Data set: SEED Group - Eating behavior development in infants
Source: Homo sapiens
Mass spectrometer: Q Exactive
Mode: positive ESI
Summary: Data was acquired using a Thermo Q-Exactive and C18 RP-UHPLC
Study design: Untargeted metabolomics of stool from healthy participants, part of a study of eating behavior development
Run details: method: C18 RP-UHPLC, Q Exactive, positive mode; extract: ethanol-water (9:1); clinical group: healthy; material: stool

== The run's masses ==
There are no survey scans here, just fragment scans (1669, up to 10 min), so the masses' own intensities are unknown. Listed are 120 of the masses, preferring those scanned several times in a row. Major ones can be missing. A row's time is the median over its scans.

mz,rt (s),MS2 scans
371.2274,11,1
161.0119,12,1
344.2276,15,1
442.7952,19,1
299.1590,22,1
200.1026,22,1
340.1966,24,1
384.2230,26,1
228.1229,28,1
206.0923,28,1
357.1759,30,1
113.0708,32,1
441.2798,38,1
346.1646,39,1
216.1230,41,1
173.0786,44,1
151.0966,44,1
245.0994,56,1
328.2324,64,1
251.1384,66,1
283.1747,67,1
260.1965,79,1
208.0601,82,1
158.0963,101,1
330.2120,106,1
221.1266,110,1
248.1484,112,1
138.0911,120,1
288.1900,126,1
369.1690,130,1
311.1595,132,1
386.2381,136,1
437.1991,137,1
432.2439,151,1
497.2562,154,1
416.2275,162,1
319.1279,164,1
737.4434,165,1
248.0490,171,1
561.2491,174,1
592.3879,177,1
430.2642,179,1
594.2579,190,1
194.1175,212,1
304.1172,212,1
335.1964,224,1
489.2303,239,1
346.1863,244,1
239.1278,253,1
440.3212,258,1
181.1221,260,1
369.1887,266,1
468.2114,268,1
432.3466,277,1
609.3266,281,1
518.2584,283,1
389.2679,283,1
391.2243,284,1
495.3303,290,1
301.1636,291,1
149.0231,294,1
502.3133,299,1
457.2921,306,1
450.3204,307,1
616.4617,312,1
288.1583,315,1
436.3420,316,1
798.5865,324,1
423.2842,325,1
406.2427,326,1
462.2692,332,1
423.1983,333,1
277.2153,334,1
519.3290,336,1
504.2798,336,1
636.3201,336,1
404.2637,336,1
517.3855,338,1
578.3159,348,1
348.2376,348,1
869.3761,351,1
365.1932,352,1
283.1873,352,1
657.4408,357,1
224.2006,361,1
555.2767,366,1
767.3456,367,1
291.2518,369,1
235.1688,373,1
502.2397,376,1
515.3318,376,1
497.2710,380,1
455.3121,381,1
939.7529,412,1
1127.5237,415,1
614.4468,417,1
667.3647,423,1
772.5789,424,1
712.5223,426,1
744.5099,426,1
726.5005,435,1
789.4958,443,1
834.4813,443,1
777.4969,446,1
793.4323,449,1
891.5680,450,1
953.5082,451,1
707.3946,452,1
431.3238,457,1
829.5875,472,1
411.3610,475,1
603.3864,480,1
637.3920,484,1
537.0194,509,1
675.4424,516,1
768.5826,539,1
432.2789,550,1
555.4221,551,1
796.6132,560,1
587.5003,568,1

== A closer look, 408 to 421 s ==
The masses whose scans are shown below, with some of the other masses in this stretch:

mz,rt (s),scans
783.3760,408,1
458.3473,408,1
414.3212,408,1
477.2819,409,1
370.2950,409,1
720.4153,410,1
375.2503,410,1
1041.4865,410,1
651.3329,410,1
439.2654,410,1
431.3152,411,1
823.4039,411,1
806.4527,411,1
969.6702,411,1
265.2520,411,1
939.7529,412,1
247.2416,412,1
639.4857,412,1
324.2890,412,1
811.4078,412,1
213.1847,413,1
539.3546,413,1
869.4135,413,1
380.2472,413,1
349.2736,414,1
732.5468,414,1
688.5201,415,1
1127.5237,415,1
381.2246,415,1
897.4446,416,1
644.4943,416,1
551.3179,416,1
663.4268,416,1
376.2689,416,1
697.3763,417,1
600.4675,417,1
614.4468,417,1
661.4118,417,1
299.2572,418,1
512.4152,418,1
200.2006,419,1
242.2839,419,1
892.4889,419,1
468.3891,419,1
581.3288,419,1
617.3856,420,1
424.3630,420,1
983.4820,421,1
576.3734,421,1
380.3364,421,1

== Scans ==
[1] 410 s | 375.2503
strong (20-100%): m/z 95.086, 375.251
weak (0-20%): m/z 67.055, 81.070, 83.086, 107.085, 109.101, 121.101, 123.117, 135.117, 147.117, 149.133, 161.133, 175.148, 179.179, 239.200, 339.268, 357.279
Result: Tentative composition C23H35O4+. A better scan would help confirm this.

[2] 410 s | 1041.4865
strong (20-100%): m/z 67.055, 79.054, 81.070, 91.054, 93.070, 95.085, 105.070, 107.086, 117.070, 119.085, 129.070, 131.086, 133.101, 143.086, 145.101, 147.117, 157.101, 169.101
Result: Low-mass fragments fit 105.070 C8H9+, 95.085 C7H11+, 93.070 C7H9+, 91.054 C7H7+, 79.054 C6H7+. Possible markers: 91.054 (benzyl or tropylium).

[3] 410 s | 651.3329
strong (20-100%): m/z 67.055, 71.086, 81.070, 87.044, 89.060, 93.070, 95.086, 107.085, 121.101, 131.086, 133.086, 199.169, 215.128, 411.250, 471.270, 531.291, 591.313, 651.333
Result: Ranked ion formulas (unconfirmed): C29H51N2O14+, score 0.24. Mass differences fit C2H4O2 to 591.313, C6H12O6 to 471.270. Low-mass fragments fit 95.086 C7H11+, 93.070 C7H9+, 89.060 C4H9O2+, 81.070 C6H9+, 71.086 C5H11+. Possible markers: 89.060 (polyethylene glycol unit).

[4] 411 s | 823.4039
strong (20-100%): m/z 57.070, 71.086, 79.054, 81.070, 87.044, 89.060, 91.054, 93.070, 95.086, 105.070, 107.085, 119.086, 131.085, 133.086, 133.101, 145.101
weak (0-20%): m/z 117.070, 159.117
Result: Low-mass fragments fit 93.070 C7H9+, 89.060 C4H9O2+, 87.044 C4H7O2+, 81.070 C6H9+, 71.086 C5H11+. Possible markers: 89.060 (polyethylene glycol unit).

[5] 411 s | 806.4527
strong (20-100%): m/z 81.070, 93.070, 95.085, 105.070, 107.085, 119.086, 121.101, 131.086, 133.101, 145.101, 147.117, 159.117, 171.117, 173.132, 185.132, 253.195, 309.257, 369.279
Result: Assigned product ions: 309.257 C23H33+, 145.101 C11H13+, 131.086 C10H11+, 95.085 C7H11+, 93.070 C7H9+, 81.070 C6H9+. C39H68NO16+; most likely C39H64O16 as [M+NH4]+. No structure assigned. Class: Steroids and steroid derivatives.

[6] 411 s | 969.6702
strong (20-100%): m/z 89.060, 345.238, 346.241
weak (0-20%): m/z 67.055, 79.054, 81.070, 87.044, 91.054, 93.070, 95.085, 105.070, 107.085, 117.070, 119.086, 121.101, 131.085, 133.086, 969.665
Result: Tentatively CC(O)COC(C)COC(C)COC(C)COC(C)COC(C)COC(C)COC(C)COC(C)COC(C)COC(C)COC(C)COC(C)COC(C)COC(C)COC(C)CO (C48H98O17, [M+Na]+). Class: Organooxygen compounds. Another ion of the same compound would help confirm this.

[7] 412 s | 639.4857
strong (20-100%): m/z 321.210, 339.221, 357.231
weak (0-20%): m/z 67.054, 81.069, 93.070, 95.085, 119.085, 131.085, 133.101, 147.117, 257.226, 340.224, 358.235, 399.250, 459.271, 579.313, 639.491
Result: Ranked ion formulas (unconfirmed): C34H73O6P2+, score 0.15. Low-mass fragments fit 119.085 C9H11+, 95.085 C7H11+, 93.070 C7H9+, 81.069 C6H9+.

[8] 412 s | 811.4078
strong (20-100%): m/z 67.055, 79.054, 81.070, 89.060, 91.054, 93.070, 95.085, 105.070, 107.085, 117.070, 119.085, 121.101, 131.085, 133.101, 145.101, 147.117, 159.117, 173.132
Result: Comes out with scan 5, and together they fit one molecule, C39H64O16, as [M+NH4]+ there and [M+Na]+ here. So this ion is probably C39H64NaO16+.

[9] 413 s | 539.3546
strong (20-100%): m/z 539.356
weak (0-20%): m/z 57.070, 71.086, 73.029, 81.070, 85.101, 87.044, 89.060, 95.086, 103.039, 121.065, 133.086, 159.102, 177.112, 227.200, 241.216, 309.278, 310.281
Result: Ranked ion formulas (unconfirmed): C30H51O8+, score 0.12. Low-mass fragments fit 89.060 C4H9O2+, 87.044 C4H7O2+, 85.101 C6H13+, 71.086 C5H11+, 57.070 C4H9+. Possible markers: 89.060 (polyethylene glycol unit).

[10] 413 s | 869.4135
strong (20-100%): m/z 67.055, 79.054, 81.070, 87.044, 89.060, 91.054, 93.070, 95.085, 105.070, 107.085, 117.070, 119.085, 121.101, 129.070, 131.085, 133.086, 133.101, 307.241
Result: Low-mass fragments fit 95.085 C7H11+, 93.070 C7H9+, 91.054 C7H7+, 89.060 C4H9O2+, 67.055 C5H7+. Possible markers: 91.054 (benzyl or tropylium), 89.060 (polyethylene glycol unit).

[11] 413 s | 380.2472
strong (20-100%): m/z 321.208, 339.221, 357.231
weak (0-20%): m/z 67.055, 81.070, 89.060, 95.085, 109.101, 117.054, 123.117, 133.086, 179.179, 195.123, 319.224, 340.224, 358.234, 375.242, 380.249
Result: Low-mass fragments fit 123.117 C9H15+, 109.101 C8H13+, 95.085 C7H11+, 89.060 C4H9O2+, 81.070 C6H9+.

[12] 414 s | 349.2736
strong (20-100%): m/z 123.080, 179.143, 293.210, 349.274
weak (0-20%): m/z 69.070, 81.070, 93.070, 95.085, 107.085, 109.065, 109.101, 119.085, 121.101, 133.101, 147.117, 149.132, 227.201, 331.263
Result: Peaks explained: 179.143 C12H19O+, 123.080 C8H11O+. Ion formula C22H37O3+; adduct and structure open.
Possible structures for C22H36O3 [M+H]+ (probability):
- 12,15-Epoxy-13,14-dimethyleicosa-10,12,14-trienoic acid, CCCCCc1oc(C=CCCCCCCCCC(=O)O)c(C)c1C (42%)
- something else (58%)

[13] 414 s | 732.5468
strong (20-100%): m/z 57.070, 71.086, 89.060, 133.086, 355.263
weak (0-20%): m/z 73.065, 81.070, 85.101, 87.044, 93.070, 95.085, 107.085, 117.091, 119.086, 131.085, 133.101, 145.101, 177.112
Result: Assigned ions: 355.263 C24H35O2+, 89.060 C4H9O2+, 71.086 C5H11+, 57.070 C4H9+. C36H78NO13+; most likely C36H74O13 as [M+NH4]+. No structure assigned.
Possible structures for C36H74O13 [M+NH4]+ (probability):
- CCCCCCCCCCCCOCCOCCOCCOCCOCCOCCOCCOCCOCCOCCOCCOCCO (43%)
- CCCCCCCCCCCCC(O)COCCOCCOCCOCCOCCOCCOCCOCCOCCOCCOCCO (5%)
- CCCCCCCOCCOCCOCCOCCOCCOCCOCCOCCOCCOCCOCCOCCOCCCCC (4%)
- CCCCCCOCCOCCOCCOCCOCCOCCOCCOCCOCCOCCOCCOCCOCCCCCC (4%)
- CCCCCCCCOCCOCCOCCOCCOCCOCCOCCOCCOCCOCCOCCOCCOCCCC (4%)
- something else (40%)

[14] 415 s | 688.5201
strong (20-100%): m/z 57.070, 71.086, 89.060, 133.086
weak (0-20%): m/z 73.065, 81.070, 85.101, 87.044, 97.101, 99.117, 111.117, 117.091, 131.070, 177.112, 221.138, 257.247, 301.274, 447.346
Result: Assigned product ions: 177.112 C8H17O4+, 89.060 C4H9O2+, 87.044 C4H7O2+, 85.101 C6H13+, 71.086 C5H11+, 57.070 C4H9+. Tentatively CCCCCCCCCCCCOCCOCCOCCOCCOCCOCCOCCOCCOCCOCCOCCO or a related isomer (C34H70O12, [M+NH4]+). Class: Organooxygen compounds.

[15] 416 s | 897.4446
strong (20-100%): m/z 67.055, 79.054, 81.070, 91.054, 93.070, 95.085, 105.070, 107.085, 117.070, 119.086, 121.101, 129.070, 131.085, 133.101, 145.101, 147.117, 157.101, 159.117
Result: Low-mass fragments fit 119.086 C9H11+, 95.085 C7H11+, 93.070 C7H9+, 91.054 C7H7+, 79.054 C6H7+. Possible markers: 91.054 (benzyl or tropylium).

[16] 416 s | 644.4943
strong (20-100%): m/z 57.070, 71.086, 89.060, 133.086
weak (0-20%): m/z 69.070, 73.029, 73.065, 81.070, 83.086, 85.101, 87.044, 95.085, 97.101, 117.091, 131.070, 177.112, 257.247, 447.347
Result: Assigned ions: 177.112 C8H17O4+, 89.060 C4H9O2+, 87.044 C4H7O2+, 85.101 C6H13+, 71.086 C5H11+, 57.070 C4H9+. Tentatively CCCCCCCCCCCCOCCOCCOCCOCCOCCOCCOCCOCCOCCOCCO or a related isomer (C32H66O11, [M+NH4]+). Class: Organooxygen compounds.

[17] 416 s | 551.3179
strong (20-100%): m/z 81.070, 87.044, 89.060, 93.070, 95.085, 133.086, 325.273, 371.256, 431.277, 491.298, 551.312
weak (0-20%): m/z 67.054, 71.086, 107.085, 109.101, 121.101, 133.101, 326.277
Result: Ranked ion formulas (unconfirmed): C30H47O9+, score 0.10; C25H47N2O11+, score 0.09. Mass differences fit C2H4O2 to 491.298, C6H12O6 to 371.256. Low-mass fragments fit 95.085 C7H11+, 93.070 C7H9+, 89.060 C4H9O2+, 87.044 C4H7O2+, 81.070 C6H9+. Possible markers: 89.060 (polyethylene glycol unit).

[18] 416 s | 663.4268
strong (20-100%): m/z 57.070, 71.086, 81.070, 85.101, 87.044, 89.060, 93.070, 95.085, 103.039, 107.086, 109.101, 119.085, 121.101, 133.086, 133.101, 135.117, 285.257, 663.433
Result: Low-mass fragments fit 103.039 C4H7O3+, 89.060 C4H9O2+, 87.044 C4H7O2+, 81.070 C6H9+, 71.086 C5H11+. Possible markers: 89.060 (polyethylene glycol unit).

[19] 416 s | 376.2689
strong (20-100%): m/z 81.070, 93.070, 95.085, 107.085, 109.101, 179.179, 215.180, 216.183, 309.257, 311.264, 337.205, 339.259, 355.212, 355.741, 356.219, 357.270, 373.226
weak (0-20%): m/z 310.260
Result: Assigned ions: 109.101 C8H13+, 95.085 C7H11+, 81.070 C6H9+. C19H38NO6+; most likely C19H34O6 as [M+NH4]+. No structure assigned.

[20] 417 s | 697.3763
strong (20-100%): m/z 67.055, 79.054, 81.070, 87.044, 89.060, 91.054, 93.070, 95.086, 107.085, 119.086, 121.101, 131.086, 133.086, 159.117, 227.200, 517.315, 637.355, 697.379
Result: Ranked ion formulas (unconfirmed): C36H57O13+, score 0.22. Mass differences fit C2H4O2 to 637.355, C6H12O6 to 517.315. Low-mass fragments fit 95.086 C7H11+, 93.070 C7H9+, 89.060 C4H9O2+, 87.044 C4H7O2+, 67.055 C5H7+. Possible markers: 89.060 (polyethylene glycol unit).

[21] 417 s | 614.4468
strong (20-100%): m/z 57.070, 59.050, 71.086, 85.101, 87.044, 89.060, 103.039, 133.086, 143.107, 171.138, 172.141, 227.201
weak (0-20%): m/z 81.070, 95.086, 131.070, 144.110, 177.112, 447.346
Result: Peaks explained: 103.039 C4H7O3+, 89.060 C4H9O2+. C30H64NO11+; most likely C30H60O11 as [M+NH4]+. No structure assigned.
Possible structures for C30H60O11 [M+NH4]+ (probability):
- CCCCCCCCCCCC(=O)OCCOCCOCCOCCOCCOCCOCCOCCOCCO (38%)
- CCCCCCCCCCOCCOCCOCCOCCOCCOCCOCCOCCOCCOC(C)=O (7%)
- CCCCCCCCCCCCOCCOCCOCCOCCOCCOCCOCCOCCOCC(=O)O (5%)
- CCCCCCCCCCOCCOCCOCCOCCOCCOCCOCCOCCOCCC(=O)OC (3%)
- CCCCCCOCCOCCOCCOCCOCCOCCOCCOCCOCCOC(=O)CCCCC (3%)
- something else (44%)

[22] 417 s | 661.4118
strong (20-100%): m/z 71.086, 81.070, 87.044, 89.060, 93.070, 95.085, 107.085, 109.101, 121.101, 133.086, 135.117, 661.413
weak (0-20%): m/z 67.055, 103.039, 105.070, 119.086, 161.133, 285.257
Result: Ranked ion formulas (unconfirmed): C34H61O12+, score 0.08. Low-mass fragments fit 95.085 C7H11+, 89.060 C4H9O2+, 87.044 C4H7O2+, 81.070 C6H9+, 71.086 C5H11+. Possible markers: 89.060 (polyethylene glycol unit).

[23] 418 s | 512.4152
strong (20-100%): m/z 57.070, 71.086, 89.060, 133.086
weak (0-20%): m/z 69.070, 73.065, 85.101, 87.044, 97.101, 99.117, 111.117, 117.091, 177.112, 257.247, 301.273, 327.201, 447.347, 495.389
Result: Fragment formulas: 89.060 C4H9O2+, 71.086 C5H11+. Tentatively Dodecylheptaglycol, CCCCCCCCCCCCOCCOCCOCCOCCOCCOCCOCCO or a related isomer (C26H54O8, [M+NH4]+). Class: Organooxygen compounds.

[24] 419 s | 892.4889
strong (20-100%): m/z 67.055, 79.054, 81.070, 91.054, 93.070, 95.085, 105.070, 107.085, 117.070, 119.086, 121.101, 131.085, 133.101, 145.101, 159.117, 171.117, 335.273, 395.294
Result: Low-mass fragments fit 145.101 C11H13+, 131.085 C10H11+, 95.085 C7H11+, 93.070 C7H9+, 81.070 C6H9+.

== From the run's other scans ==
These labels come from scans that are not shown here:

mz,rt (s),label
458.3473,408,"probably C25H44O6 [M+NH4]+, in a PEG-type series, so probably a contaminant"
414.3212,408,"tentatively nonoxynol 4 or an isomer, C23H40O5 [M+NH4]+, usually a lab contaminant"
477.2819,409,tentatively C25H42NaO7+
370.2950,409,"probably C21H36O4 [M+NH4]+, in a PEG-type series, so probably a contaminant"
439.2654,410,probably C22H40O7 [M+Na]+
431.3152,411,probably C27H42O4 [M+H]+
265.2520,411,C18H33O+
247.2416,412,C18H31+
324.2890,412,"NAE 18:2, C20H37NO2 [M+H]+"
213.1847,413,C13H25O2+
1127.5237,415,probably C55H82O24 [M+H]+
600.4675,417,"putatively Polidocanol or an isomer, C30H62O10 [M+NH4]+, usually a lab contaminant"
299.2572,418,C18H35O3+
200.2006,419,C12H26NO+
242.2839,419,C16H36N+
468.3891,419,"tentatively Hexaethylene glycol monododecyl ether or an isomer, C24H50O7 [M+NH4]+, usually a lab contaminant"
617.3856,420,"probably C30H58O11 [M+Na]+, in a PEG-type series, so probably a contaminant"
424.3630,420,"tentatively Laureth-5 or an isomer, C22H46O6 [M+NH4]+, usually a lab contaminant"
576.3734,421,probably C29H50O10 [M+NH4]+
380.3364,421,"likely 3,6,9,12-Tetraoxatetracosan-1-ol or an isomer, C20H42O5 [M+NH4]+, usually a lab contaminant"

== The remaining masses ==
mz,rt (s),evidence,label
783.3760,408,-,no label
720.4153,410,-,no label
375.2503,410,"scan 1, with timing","tentatively C23H35O4+, though it may just be [M+Na]+ of the molecule that gives 370.2950 (C21H36O4)"
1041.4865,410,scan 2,no label
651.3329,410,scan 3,no label
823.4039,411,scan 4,no label
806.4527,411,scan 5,probably C39H64O16 [M+NH4]+
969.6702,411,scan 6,"tentatively CC(O)COC(C)COC(C)COC(C)COC(C)COC(C)COC(C)COC(C)COC(C)COC(C)COC(C)COC(C)COC(C)COC(C)COC(C)COC(C)CO, C48H98O17 [M+Na]+, usually a lab contaminant"
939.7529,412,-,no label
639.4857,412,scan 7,no label
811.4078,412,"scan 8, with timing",probably [M+Na]+ of the molecule that gives 806.4527 (C39H64O16)
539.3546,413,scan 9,no label
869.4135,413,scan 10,no label
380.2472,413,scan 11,no label
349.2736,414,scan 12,C22H37O3+
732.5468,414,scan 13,probably C36H74O13 [M+NH4]+
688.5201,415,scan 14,"tentatively CCCCCCCCCCCCOCCOCCOCCOCCOCCOCCOCCOCCOCCOCCOCCO or an isomer, C34H70O12 [M+NH4]+, usually a lab contaminant"
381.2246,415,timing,probably [M+Na]+ of the molecule that gives 376.2689 (C19H34O6)
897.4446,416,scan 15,no label
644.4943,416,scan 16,"tentatively CCCCCCCCCCCCOCCOCCOCCOCCOCCOCCOCCOCCOCCOCCO or an isomer, C32H66O11 [M+NH4]+, usually a lab contaminant"
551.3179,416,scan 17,no label
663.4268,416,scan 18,no label
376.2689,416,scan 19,probably C19H34O6 [M+NH4]+
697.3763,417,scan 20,no label
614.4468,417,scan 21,probably C30H60O11 [M+NH4]+
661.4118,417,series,"likely a PEG-type polymer or detergent, in a series 44.026 Da apart in neutral mass"
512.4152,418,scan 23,"tentatively Dodecylheptaglycol or an isomer, C26H54O8 [M+NH4]+, usually a lab contaminant"
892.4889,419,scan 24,no label
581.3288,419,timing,probably [M+Na]+ of the molecule that gives 576.3734 (C29H50O10)
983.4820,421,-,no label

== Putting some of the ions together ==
- At 411 s, 2 masses probably come from one molecule, C39H64O16: 806.4527 [M+NH4]+ and 811.4078 [M+Na]+.
- At 416 s, 2 masses probably come from one molecule, C19H34O6: 376.2689 [M+NH4]+ and 381.2246 [M+Na]+.
- At 421 s, 2 masses probably come from one molecule, C29H50O10: 576.3734 [M+NH4]+ and 581.3288 [M+Na]+.